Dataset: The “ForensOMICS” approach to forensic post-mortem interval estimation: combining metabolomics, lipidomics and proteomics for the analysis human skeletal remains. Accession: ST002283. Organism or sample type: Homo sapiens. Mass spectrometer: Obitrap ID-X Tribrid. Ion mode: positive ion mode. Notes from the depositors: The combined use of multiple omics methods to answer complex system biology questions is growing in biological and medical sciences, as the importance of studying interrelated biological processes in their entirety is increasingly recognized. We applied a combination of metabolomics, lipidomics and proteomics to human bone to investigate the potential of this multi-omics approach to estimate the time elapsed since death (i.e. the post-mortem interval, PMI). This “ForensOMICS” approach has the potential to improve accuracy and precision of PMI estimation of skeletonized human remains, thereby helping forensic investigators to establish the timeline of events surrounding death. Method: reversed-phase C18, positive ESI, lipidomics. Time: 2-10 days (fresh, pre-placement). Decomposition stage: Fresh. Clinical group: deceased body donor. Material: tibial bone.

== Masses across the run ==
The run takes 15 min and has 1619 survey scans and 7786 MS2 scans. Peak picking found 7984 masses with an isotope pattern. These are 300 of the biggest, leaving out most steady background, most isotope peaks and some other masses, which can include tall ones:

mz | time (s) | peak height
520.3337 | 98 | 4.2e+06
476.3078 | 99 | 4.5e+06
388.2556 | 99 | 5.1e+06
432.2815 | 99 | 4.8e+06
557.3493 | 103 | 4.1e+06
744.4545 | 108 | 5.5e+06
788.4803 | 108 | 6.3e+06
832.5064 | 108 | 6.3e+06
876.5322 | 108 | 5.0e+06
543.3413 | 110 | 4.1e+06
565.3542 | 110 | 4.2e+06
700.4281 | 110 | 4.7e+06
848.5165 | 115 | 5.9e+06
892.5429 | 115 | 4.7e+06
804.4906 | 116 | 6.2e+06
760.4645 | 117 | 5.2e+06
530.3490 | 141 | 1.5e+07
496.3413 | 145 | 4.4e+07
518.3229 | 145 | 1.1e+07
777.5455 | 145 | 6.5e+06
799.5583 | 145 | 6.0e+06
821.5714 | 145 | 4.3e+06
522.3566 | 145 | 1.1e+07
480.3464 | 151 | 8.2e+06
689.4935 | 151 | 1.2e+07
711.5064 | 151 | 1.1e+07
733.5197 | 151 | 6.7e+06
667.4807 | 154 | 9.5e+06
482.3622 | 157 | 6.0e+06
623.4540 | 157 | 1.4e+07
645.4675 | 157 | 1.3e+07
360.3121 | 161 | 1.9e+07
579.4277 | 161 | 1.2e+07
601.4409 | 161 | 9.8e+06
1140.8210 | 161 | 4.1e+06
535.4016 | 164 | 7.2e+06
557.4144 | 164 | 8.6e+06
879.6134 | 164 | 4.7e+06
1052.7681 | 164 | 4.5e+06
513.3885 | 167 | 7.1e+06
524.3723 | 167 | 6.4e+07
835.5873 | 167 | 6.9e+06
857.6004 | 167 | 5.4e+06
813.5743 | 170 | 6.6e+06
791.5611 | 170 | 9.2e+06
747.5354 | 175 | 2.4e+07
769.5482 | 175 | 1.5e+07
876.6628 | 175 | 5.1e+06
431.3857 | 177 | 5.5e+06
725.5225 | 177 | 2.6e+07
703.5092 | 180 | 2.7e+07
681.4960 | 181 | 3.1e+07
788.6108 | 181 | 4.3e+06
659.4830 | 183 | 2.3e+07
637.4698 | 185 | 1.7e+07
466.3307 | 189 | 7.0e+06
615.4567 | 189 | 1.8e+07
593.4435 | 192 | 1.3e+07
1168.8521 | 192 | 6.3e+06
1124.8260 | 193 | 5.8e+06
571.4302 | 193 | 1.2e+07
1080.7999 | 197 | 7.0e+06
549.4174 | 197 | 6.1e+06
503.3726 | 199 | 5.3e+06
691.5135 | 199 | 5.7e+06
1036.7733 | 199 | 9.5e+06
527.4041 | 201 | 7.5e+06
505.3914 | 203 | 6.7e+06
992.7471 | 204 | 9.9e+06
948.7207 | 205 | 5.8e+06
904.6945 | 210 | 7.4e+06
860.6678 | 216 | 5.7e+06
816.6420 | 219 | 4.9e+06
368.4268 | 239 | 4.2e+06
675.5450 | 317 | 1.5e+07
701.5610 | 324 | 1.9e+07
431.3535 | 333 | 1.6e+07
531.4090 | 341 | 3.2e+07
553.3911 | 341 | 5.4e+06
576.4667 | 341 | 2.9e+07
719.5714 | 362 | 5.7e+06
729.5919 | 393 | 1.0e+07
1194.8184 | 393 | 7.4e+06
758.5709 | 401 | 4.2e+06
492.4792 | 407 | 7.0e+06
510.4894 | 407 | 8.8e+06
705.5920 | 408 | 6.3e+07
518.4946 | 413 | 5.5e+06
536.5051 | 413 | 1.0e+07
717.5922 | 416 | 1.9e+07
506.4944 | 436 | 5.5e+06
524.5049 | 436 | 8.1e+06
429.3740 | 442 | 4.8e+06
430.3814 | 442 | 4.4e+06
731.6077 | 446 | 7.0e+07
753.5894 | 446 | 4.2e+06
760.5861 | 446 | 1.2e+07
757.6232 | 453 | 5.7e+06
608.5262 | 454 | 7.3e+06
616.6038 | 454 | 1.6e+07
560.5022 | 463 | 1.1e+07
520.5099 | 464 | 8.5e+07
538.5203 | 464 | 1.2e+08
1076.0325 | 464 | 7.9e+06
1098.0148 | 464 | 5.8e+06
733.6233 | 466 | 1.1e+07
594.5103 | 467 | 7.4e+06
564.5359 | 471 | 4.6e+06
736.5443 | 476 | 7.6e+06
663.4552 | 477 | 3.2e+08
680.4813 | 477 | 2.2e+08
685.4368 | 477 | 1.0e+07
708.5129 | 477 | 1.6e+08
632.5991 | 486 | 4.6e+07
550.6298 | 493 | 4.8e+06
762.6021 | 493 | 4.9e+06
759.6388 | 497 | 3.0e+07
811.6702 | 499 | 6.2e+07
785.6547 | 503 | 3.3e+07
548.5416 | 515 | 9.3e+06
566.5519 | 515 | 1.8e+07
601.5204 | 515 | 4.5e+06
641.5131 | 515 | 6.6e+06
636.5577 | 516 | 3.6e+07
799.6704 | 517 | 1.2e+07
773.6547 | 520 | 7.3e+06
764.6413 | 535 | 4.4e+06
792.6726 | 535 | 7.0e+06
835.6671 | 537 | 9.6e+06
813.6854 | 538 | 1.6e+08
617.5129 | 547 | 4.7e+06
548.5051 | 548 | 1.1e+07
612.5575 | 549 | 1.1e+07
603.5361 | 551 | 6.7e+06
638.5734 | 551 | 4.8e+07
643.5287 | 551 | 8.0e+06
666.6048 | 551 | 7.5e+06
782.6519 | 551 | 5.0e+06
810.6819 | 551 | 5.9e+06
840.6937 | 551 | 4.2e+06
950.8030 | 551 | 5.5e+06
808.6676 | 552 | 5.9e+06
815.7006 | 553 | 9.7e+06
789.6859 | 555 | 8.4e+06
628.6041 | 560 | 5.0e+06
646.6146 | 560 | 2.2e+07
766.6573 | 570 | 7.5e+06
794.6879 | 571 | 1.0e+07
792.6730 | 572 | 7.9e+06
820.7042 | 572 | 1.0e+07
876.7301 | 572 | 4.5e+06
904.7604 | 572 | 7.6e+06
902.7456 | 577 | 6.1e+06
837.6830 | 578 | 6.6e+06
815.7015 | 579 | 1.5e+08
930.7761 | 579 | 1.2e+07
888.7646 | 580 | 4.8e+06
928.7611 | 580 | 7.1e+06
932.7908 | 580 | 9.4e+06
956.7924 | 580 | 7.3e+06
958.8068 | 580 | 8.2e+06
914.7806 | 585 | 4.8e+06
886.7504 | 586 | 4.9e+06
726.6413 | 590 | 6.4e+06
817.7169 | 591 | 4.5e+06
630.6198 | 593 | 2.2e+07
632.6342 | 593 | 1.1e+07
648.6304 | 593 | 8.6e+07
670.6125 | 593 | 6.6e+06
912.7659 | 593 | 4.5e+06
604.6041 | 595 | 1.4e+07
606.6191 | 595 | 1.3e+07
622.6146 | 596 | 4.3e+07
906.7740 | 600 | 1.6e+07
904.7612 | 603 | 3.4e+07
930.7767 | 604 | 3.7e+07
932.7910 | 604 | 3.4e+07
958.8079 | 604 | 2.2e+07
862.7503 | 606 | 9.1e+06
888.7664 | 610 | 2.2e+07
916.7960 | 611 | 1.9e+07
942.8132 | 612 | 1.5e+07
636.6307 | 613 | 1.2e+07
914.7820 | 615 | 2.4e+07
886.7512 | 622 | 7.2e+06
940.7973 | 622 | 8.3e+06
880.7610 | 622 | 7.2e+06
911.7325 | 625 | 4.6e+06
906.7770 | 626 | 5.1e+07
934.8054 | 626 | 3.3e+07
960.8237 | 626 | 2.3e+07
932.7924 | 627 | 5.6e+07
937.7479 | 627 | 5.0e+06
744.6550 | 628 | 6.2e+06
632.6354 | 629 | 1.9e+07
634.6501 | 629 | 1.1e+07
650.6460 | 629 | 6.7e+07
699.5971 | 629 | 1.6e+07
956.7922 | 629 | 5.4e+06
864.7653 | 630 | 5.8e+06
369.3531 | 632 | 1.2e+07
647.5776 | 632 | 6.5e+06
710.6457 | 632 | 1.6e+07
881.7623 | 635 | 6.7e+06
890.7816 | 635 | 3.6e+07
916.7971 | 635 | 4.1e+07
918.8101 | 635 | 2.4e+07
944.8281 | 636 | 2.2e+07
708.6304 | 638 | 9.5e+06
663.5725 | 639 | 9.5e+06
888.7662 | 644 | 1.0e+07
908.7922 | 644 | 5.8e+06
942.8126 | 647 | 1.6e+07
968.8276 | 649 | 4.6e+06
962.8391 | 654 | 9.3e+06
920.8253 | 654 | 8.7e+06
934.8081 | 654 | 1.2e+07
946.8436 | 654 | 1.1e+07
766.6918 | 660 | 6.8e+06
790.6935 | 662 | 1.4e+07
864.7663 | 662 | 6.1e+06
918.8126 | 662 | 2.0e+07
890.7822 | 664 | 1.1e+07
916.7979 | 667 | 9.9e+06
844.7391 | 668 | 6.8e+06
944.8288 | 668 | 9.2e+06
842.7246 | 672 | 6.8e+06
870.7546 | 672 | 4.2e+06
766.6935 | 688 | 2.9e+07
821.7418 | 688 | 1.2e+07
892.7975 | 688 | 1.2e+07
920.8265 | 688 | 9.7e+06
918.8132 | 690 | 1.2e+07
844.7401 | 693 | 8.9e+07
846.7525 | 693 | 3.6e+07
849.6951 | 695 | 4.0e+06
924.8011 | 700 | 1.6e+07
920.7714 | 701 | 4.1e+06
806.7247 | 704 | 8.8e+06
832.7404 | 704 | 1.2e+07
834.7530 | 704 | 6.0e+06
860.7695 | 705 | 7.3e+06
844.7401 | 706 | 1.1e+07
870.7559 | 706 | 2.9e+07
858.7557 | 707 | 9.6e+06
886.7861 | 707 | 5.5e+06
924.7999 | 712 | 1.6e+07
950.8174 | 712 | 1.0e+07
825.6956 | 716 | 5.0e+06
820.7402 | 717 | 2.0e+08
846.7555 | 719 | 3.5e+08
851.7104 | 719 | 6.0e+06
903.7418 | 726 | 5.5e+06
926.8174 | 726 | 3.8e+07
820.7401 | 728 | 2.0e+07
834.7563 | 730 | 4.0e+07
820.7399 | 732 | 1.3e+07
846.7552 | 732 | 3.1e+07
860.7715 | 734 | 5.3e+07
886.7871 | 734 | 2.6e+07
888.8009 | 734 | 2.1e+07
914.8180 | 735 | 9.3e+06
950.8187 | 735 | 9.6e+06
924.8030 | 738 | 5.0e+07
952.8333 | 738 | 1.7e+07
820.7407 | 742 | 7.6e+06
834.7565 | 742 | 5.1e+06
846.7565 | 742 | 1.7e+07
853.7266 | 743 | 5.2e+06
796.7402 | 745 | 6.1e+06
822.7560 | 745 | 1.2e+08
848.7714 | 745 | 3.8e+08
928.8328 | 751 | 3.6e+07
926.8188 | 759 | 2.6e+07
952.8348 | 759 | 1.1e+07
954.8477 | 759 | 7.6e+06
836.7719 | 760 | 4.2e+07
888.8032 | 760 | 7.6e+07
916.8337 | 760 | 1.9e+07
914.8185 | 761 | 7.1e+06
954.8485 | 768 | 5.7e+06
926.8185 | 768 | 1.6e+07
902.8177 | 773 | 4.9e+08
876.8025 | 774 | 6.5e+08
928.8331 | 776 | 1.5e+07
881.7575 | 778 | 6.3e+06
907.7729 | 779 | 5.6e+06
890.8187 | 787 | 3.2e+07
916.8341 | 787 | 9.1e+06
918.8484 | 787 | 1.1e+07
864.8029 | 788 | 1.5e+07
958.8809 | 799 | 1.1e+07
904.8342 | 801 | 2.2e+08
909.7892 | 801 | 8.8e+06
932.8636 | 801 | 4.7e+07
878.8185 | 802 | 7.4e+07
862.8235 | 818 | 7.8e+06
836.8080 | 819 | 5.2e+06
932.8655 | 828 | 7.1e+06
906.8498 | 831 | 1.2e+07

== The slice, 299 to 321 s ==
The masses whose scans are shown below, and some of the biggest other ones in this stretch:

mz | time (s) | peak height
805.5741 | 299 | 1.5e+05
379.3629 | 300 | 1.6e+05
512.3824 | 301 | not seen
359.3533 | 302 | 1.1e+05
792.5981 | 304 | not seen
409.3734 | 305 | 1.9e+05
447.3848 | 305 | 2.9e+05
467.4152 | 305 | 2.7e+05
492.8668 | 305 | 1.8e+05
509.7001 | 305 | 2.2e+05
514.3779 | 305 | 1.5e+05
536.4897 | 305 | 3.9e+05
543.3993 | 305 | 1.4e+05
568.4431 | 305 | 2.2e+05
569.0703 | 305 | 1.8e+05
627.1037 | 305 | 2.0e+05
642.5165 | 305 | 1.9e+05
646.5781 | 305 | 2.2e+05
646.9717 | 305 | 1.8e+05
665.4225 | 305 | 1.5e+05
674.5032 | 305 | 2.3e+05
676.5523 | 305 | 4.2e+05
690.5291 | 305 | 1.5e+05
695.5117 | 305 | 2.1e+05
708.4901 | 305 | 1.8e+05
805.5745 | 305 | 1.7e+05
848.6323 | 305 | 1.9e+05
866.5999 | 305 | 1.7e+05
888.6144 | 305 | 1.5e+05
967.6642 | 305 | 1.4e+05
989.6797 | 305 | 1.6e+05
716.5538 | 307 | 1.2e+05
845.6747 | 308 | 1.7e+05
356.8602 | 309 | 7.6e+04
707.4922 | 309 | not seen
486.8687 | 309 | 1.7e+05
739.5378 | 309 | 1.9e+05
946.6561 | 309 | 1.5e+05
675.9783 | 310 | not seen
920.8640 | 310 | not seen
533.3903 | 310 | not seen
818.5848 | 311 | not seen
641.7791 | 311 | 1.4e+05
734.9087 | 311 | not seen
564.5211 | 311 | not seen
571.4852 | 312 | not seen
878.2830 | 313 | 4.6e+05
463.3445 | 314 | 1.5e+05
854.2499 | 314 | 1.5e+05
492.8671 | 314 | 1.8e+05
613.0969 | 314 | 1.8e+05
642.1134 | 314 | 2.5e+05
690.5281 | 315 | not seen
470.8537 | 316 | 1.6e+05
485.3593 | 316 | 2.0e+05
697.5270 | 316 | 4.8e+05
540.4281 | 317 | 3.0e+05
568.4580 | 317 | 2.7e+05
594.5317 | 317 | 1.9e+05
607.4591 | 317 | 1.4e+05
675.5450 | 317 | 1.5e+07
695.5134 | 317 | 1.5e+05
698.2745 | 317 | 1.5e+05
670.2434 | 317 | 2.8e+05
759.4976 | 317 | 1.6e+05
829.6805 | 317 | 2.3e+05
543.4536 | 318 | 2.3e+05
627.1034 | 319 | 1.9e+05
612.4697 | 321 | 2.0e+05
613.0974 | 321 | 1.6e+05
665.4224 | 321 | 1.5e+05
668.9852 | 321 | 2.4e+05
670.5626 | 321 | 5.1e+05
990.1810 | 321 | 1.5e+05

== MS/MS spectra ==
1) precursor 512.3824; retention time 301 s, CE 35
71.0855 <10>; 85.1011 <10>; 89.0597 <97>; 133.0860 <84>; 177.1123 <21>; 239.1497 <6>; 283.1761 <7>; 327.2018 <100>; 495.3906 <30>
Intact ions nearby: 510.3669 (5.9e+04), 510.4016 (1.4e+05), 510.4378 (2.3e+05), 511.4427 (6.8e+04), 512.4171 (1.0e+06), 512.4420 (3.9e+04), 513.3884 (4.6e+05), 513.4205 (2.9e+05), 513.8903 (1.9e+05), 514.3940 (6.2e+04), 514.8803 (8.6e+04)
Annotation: By mass alone: 89.0597 C4H9O2+, 85.1011 C6H13+, 71.0855 C5H11+. Commonly read as 89.0597 (polyethylene glycol unit), though other structures fit.

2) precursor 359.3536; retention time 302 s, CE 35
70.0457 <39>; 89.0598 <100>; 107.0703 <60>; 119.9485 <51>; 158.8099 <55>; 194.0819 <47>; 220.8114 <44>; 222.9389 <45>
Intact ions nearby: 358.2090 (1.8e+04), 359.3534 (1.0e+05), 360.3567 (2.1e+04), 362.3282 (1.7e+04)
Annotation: Ion formula probably C22H47O3+. A better scan would help confirm this. Some main peaks are unassigned, so the spectrum may be mixed.

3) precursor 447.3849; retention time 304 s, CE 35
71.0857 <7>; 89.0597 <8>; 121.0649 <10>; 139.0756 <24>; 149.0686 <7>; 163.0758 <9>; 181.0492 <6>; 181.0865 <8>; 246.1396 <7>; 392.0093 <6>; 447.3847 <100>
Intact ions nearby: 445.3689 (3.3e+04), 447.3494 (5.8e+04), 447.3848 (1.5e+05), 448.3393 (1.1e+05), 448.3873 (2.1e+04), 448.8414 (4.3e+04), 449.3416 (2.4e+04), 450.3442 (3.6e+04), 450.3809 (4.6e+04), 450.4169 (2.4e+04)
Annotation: Ion formula probably C29H51O3+. Estimated probability 0.68.
Peaks: 71.0857 C5H11+; 121.0649 C8H9O+; 139.0756 C8H11O2+; 163.0758 C10H11O2+; 181.0865 C10H13O3+; 447.3847 precursor
Structure candidates for C29H50O3 [M+H]+, most likely first: Cc1c(C)c2c(c(C)c1OO)CCC(C)(CCCC(C)CCCC(C)CCCC(C)C)O2 16%; Cc1c(O)c(C)c2c(c1CO)OC(C)(CCCC(C)CCCC(C)CCCC(C)C)CC2 13%; not listed 71%

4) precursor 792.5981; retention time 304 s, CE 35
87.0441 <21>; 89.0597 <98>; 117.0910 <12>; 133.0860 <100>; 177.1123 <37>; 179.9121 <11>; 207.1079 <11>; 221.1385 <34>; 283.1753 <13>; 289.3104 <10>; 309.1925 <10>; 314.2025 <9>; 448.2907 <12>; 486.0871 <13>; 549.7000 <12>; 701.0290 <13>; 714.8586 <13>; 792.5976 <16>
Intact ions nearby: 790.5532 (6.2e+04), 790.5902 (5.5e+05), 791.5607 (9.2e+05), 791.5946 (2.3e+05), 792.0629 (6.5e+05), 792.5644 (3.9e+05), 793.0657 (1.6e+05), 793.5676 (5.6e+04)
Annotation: By mass alone: 117.0910 C6H13O2+, 89.0597 C4H9O2+, 87.0441 C4H7O2+. Commonly read as 89.0597 (polyethylene glycol unit), though other structures fit.

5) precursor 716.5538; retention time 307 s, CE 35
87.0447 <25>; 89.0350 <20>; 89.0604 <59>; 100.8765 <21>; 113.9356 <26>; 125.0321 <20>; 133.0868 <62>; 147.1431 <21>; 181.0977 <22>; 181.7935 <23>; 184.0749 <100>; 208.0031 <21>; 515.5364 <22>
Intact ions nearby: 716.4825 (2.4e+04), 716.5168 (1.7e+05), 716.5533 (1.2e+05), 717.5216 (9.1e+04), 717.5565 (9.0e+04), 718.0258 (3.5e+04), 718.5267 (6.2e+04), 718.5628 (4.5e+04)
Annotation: By mass alone: 89.0604 C4H9O2+, 87.0447 C4H7O2+. Commonly read as 89.0604 (polyethylene glycol unit), though other structures fit. The spectrum may be mixed.

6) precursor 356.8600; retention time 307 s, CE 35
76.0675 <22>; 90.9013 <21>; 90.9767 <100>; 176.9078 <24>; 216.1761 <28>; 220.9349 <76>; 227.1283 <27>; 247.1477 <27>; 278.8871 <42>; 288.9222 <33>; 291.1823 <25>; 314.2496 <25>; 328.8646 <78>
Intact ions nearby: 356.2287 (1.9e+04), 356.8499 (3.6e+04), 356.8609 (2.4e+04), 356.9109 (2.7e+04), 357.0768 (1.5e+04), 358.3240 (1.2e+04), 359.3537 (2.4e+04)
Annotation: Reads as inorganic or metal-containing ion. Estimated probability 0.65. The spectrum may be mixed.

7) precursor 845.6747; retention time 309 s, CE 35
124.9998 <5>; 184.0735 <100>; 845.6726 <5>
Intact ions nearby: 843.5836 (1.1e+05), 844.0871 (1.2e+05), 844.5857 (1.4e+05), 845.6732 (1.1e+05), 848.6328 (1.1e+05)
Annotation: Likely formula C47H90NO8P ([M+NH4]+, ion C47H94N2O8P+). Estimated probability 0.79.
Peaks: 124.9998 C2H6O4P+; 184.0735 C5H15NO4P+; 845.6726 precursor

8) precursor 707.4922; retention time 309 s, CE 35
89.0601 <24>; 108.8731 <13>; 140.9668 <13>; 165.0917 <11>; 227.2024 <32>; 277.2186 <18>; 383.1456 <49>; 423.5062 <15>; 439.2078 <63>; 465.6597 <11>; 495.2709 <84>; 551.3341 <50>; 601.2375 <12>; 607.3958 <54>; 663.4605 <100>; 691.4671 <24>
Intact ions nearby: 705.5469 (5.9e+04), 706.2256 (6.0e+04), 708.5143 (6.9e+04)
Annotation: By mass alone: 165.0917 C10H13O2+, 89.0601 C4H9O2+. Commonly read as 89.0601 (polyethylene glycol unit), though other structures fit.

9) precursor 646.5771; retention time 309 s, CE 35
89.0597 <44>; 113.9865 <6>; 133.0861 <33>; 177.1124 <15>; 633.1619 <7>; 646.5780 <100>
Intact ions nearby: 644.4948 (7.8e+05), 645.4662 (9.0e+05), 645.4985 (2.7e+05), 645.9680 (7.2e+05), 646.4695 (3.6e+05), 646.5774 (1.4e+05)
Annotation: By mass alone: 89.0597 C4H9O2+. Commonly read as 89.0597 (polyethylene glycol unit), though other structures fit. The spectrum may be mixed.

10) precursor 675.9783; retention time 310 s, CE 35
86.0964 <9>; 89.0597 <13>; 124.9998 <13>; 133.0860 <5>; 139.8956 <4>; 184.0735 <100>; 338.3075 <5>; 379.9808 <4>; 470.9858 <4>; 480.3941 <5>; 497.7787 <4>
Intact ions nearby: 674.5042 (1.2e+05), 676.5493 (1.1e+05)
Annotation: By mass alone: 89.0597 C4H9O2+, 86.0964 C5H12N+.

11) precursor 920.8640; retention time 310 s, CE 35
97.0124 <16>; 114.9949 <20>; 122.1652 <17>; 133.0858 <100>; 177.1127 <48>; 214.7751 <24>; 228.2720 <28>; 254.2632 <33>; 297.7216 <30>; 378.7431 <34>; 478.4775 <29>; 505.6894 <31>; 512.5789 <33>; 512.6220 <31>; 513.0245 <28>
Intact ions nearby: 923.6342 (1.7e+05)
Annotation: Ion formula probably C58H114NO6+.

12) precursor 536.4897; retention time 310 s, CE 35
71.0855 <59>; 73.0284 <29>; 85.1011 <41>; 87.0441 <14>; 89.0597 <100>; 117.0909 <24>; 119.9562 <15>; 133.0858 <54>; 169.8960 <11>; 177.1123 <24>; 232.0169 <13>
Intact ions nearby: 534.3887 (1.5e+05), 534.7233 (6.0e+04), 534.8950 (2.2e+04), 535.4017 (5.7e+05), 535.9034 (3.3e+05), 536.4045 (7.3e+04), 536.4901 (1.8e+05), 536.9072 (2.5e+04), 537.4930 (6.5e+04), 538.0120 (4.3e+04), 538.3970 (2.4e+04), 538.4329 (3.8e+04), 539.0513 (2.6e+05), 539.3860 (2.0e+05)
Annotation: Likely formula C30H62O6 ([M+NH4]+, ion C30H66NO6+). Estimated probability 0.93.
Peaks: 71.0855 C5H11+; 73.0284 C3H5O2+; 85.1011 C6H13+; 87.0441 C4H7O2+; 117.0909 C6H13O2+
Structure candidates for C30H62O6 [M+NH4]+, most likely first: CCCCCCCCCCCCCCCCCCCCOCCOCCOCCOCCOCCO (in silico) 17%; not listed 83%

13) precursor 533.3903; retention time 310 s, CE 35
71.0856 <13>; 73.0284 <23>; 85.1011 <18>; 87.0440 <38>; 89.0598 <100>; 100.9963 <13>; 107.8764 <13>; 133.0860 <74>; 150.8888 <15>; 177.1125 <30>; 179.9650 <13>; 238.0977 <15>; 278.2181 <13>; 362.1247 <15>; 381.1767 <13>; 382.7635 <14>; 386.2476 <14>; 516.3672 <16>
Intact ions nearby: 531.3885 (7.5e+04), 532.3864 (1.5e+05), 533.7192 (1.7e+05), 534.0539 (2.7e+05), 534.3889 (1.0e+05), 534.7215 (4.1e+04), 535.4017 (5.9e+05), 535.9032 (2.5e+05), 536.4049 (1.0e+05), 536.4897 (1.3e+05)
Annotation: By mass alone: 89.0598 C4H9O2+, 87.0440 C4H7O2+, 85.1011 C6H13+, 73.0284 C3H5O2+, 71.0856 C5H11+. Commonly read as 89.0598 (polyethylene glycol unit), though other structures fit. Ranked ion formulas (unconfirmed): C26H53N4O7+ 0.37.

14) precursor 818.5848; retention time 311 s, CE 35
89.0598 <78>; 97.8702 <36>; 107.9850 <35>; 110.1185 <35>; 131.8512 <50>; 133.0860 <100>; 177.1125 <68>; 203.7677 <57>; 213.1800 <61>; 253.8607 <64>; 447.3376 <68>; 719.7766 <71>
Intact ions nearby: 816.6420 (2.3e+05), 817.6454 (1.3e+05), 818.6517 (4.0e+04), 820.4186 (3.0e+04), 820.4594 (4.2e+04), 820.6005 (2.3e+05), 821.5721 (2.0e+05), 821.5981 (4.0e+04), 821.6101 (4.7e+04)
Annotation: Ion formula probably C40H84NO15+. This spectrum alone may not be enough to confirm it.

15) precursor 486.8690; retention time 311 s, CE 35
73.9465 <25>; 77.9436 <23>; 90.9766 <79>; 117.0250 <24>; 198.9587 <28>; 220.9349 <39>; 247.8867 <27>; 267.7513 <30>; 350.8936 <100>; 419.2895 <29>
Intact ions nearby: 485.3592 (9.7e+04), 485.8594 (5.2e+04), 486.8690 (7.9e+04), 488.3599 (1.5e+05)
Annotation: Reads as inorganic or metal-containing ion. Estimated probability 0.65.

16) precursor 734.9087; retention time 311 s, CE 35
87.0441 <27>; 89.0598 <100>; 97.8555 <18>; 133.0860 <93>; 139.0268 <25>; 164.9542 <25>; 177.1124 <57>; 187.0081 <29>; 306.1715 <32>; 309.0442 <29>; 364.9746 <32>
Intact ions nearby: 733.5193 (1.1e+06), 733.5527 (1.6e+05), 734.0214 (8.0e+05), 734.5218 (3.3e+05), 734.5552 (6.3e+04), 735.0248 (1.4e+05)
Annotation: By mass alone: 89.0598 C4H9O2+, 87.0441 C4H7O2+. Commonly read as 89.0598 (polyethylene glycol unit), though other structures fit.

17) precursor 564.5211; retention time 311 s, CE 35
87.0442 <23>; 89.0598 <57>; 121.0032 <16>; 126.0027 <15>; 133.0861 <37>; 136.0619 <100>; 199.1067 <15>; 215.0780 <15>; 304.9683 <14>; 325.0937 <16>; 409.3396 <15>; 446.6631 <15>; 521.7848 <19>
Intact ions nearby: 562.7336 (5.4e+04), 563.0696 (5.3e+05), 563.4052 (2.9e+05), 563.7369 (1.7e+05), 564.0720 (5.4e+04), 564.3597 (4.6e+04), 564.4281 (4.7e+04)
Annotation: By mass alone: 136.0619 C5H6N5+, 89.0598 C4H9O2+, 87.0442 C4H7O2+. Commonly read as 136.0619 (protonated adenine), 89.0598 (polyethylene glycol unit), though other structures fit.

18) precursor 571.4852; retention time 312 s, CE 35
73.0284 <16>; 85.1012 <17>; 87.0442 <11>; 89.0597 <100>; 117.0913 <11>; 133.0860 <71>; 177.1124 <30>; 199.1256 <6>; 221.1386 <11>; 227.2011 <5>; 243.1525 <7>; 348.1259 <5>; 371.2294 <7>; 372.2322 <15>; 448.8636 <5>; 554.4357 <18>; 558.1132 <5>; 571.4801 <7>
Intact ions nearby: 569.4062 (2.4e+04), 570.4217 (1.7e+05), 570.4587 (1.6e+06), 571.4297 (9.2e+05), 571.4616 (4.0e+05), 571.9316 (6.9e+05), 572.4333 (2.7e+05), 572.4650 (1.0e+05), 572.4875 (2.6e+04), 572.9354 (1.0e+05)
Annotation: By mass alone: 117.0913 C6H13O2+, 89.0597 C4H9O2+, 87.0442 C4H7O2+, 85.1012 C6H13+, 73.0284 C3H5O2+. Commonly read as 89.0597 (polyethylene glycol unit), though other structures fit.

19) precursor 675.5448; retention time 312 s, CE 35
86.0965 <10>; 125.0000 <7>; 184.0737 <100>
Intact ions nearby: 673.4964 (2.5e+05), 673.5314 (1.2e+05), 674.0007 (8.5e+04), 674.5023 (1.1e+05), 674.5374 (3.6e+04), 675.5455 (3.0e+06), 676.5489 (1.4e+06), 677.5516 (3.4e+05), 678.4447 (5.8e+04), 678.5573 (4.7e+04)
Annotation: Likely formula C37H75N2O6P ([M+H]+, ion C37H76N2O6P+). Estimated probability 0.96.
Peaks: 86.0965 C5H12N+; 125.0000 C2H6O4P+; 184.0737 C5H15NO4P+

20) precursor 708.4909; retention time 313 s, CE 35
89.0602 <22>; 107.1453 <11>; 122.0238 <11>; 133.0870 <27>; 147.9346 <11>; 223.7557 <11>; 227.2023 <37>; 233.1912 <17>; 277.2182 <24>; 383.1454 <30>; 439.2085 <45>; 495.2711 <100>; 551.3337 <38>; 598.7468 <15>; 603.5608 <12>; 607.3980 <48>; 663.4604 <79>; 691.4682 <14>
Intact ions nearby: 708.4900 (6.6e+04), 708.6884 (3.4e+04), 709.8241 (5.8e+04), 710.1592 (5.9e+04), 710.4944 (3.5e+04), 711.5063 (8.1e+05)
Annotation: Ion formula probably C36H70NO12+. This spectrum alone may not be enough to confirm it.

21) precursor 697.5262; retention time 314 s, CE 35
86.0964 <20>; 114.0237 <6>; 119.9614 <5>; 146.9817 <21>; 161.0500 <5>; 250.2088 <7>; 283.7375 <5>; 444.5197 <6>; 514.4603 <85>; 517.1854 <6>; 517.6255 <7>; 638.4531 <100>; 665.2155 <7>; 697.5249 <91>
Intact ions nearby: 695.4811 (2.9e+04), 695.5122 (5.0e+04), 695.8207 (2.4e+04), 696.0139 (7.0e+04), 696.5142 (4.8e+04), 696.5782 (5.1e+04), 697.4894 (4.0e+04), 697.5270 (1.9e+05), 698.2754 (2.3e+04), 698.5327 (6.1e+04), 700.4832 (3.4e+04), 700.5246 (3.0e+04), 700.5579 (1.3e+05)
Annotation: Comes out with scan 19, and the two masses fit one molecule, C37H75N2O6P, as [M+H]+ there and [M+Na]+ here. Lipid SM 32:1;O2 (C37H75N2O6P, [M+Na]+); chains and positions are not fixed. Estimated probability 0.93.
Peaks: 86.0964 C5H12N+; 146.9817 C2H5NaO4P+; 638.4531 C34H66NNaO6P+; 697.5249 precursor

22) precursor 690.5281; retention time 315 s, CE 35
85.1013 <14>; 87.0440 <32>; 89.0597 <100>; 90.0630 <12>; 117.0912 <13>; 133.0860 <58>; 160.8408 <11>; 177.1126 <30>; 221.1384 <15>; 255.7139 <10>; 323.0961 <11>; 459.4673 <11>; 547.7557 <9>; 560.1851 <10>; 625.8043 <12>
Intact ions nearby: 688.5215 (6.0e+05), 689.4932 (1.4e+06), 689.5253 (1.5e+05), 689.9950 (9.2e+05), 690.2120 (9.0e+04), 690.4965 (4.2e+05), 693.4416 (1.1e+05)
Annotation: Ion formula probably C39H73NNaO7+. This ion alone may not settle the call. Estimated probability 0.89.
Peaks: 85.1013 C6H13+; 87.0440 C4H7O2+; 117.0912 C6H13O2+

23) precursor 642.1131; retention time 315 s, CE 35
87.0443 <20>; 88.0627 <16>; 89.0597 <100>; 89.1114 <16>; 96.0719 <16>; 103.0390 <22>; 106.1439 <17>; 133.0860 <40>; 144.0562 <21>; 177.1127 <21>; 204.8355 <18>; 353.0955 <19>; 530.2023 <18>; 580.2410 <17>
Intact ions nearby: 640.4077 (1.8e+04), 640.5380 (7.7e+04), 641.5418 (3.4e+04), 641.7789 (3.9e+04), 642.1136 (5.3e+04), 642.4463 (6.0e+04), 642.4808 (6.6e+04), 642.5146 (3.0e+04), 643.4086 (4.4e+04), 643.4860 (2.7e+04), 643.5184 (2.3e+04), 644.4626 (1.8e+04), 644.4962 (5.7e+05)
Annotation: By mass alone: 103.0390 C4H7O3+, 89.0597 C4H9O2+, 87.0443 C4H7O2+. Commonly read as 89.0597 (polyethylene glycol unit), though other structures fit. The spectrum may be mixed.

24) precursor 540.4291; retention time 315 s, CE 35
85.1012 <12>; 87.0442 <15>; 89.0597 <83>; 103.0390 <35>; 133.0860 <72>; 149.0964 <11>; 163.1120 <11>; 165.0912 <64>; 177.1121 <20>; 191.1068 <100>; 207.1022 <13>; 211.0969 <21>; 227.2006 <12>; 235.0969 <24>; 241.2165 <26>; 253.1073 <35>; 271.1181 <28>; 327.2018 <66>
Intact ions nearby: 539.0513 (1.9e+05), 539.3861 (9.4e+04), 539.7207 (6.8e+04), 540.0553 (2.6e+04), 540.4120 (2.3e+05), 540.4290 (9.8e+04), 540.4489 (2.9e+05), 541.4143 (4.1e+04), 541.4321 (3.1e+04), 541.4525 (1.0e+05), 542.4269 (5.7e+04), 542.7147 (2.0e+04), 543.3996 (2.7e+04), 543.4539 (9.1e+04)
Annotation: By mass alone: 163.1120 C11H15O+, 149.0964 C10H13O+, 103.0390 C4H7O3+, 89.0597 C4H9O2+, 87.0442 C4H7O2+, 85.1012 C6H13+. Commonly read as 89.0597 (polyethylene glycol unit), though other structures fit. The spectrum may be mixed.

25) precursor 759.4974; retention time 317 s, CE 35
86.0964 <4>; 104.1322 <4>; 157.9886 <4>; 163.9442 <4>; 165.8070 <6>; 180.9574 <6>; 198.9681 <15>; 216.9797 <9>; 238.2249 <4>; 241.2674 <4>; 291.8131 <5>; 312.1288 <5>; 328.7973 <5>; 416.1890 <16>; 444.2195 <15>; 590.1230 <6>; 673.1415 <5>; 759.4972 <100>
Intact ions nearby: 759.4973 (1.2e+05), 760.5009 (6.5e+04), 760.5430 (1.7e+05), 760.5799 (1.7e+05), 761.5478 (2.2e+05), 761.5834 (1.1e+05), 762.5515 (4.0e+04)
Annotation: By mass alone: 86.0964 C5H12N+. Commonly read as 86.0964 (leucine or isoleucine immonium), though other structures fit.

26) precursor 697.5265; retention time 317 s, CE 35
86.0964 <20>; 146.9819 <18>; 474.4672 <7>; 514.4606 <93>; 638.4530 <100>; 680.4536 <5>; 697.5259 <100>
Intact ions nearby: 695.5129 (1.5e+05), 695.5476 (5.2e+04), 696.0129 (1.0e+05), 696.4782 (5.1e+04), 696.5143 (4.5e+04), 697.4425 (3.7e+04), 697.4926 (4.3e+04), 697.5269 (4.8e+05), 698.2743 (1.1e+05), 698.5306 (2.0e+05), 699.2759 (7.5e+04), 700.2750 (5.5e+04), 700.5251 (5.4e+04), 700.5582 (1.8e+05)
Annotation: Elutes with scan 19, and the two masses fit one molecule, C37H75N2O6P, as [M+H]+ there and [M+Na]+ here. Lipid SM 32:1;O2 (C37H75N2O6P, [M+Na]+); chains and positions are not fixed. Estimated probability 0.95.
Peaks: 86.0964 C5H12N+; 146.9819 C2H5NaO4P+; 474.4672 C32H60NO+; 638.4530 C34H66NNaO6P+; 697.5259 precursor

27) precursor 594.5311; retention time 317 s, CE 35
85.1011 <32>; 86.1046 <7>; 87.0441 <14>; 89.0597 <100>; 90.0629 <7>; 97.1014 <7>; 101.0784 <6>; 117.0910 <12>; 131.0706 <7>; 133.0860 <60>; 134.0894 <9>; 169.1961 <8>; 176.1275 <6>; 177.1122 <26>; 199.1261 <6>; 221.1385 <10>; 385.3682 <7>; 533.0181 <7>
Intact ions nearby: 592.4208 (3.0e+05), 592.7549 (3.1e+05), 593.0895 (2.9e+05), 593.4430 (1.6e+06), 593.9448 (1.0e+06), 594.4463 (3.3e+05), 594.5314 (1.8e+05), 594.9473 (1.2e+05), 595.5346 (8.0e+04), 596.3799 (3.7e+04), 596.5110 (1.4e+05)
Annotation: Likely formula C33H68O7 ([M+NH4]+, ion C33H72NO7+). Estimated probability 0.87. Likely class: Organooxygen compounds. The spectrum may be mixed.
Peaks: 85.1011 C6H13+; 87.0441 C4H7O2+; 97.1014 C7H13+; 117.0910 C6H13O2+; 131.0706 C6H11O3+; 169.1961 C12H25+; 176.1275 C8H18NO3+
Structure candidates for C33H68O7 [M+NH4]+, most likely first: CCCCCCCCCCCCCCCCCCCCCOCCOCCOCCOCCOCCOCCO (in silico) 20%; not listed 80%

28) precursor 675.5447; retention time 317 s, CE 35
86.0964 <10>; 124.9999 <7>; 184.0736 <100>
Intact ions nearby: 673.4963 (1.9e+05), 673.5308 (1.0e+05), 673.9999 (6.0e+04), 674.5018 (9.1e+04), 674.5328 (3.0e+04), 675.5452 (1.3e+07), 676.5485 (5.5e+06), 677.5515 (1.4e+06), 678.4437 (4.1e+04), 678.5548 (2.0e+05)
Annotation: Comes out with scan 21, and together they fit one molecule, C37H75N2O6P, as [M+Na]+ there and [M+H]+ here. The ion is then C37H76N2O6P+.
Peaks: 86.0964 C5H12N+; 124.9999 C2H6O4P+; 184.0736 C5H15NO4P+

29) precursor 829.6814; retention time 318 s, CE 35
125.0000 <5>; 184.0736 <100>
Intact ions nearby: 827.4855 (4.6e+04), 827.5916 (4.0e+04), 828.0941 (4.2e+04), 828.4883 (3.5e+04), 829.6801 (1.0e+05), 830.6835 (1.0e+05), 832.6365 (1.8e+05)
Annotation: Probably SM 42:2;O3, C47H93N2O7P, as [M+H]+. Estimated probability 0.81.
Peaks: 125.0000 C2H6O4P+; 184.0736 C5H15NO4P+

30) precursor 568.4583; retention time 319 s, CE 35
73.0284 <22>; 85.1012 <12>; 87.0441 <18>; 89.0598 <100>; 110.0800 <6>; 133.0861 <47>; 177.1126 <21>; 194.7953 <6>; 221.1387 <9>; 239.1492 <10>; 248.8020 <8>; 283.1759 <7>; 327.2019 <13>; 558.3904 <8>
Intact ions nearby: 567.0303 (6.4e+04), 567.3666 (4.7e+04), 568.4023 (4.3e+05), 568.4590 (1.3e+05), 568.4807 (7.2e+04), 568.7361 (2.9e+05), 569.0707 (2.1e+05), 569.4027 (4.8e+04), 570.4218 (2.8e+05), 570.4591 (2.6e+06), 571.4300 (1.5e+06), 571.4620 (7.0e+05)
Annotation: Ion formula probably C33H62NO6+. This spectrum alone may not be enough to confirm it. Estimated probability 0.58. The spectrum may be mixed.
Peaks: 73.0284 C3H5O2+; 85.1012 C6H13+; 87.0441 C4H7O2+; 239.1492 C10H23O6+

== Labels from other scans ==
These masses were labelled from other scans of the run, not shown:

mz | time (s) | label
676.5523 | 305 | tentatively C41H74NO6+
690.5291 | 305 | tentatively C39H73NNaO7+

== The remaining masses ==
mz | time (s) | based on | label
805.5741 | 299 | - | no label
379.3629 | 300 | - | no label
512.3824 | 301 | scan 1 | no label
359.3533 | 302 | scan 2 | tentatively C22H47O3+ (the spectrum may be mixed)
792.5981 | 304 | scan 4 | no label
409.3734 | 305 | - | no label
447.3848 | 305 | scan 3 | tentatively C29H51O3+
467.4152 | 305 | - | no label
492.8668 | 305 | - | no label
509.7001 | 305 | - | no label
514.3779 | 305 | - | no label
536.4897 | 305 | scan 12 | probably C30H62O6 [M+NH4]+
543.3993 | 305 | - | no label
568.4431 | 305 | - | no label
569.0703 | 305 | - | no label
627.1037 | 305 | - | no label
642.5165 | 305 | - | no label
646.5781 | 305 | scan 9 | no label
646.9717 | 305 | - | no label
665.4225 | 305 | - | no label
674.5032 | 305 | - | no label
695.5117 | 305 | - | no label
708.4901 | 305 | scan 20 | tentatively C36H70NO12+
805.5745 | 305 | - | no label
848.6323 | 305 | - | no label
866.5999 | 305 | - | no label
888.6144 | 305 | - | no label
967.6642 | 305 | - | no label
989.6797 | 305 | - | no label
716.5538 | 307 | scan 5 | no label
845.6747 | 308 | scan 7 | probably C47H90NO8P [M+NH4]+
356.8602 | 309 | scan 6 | probably an inorganic or metal-containing ion
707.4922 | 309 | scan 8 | no label
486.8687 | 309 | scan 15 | probably an inorganic or metal-containing ion
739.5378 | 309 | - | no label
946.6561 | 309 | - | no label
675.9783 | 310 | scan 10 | no label
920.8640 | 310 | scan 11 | tentatively C58H114NO6+ (not in the survey scan, so doubtful)
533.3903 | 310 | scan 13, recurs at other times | no label (perhaps background, or a peak's tail)
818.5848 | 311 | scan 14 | tentatively C40H84NO15+ (not in the survey scan, so doubtful)
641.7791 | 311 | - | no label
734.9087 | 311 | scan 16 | no label
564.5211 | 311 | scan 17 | no label
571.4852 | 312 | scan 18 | no label
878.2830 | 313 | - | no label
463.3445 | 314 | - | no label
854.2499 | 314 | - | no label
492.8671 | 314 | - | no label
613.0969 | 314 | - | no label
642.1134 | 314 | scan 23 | no label
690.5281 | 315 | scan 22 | tentatively C39H73NNaO7+ (not in the survey scan, so doubtful)
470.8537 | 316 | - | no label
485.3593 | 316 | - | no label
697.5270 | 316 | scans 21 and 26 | SM 32:1;O2, C37H75N2O6P [M+Na]+
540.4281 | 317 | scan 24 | no label
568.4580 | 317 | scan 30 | tentatively C33H62NO6+ (the spectrum may be mixed)
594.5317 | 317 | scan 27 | probably C33H68O7 [M+NH4]+ (the spectrum may be mixed)
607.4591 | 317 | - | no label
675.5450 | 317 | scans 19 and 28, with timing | probably [M+H]+ of the molecule that gives 697.5270 (SM 32:1;O2)
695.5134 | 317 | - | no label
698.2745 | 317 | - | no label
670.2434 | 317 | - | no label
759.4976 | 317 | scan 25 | no label
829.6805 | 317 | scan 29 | likely SM 42:2;O3, C47H93N2O7P [M+H]+
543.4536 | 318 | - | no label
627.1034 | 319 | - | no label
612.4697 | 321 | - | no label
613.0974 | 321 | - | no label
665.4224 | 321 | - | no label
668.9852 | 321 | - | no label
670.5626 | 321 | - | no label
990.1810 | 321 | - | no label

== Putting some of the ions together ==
- At 316 s, 2 masses probably come from one molecule, SM 32:1;O2 (C37H75N2O6P): 697.5270 [M+Na]+ and 675.5450 [M+H]+.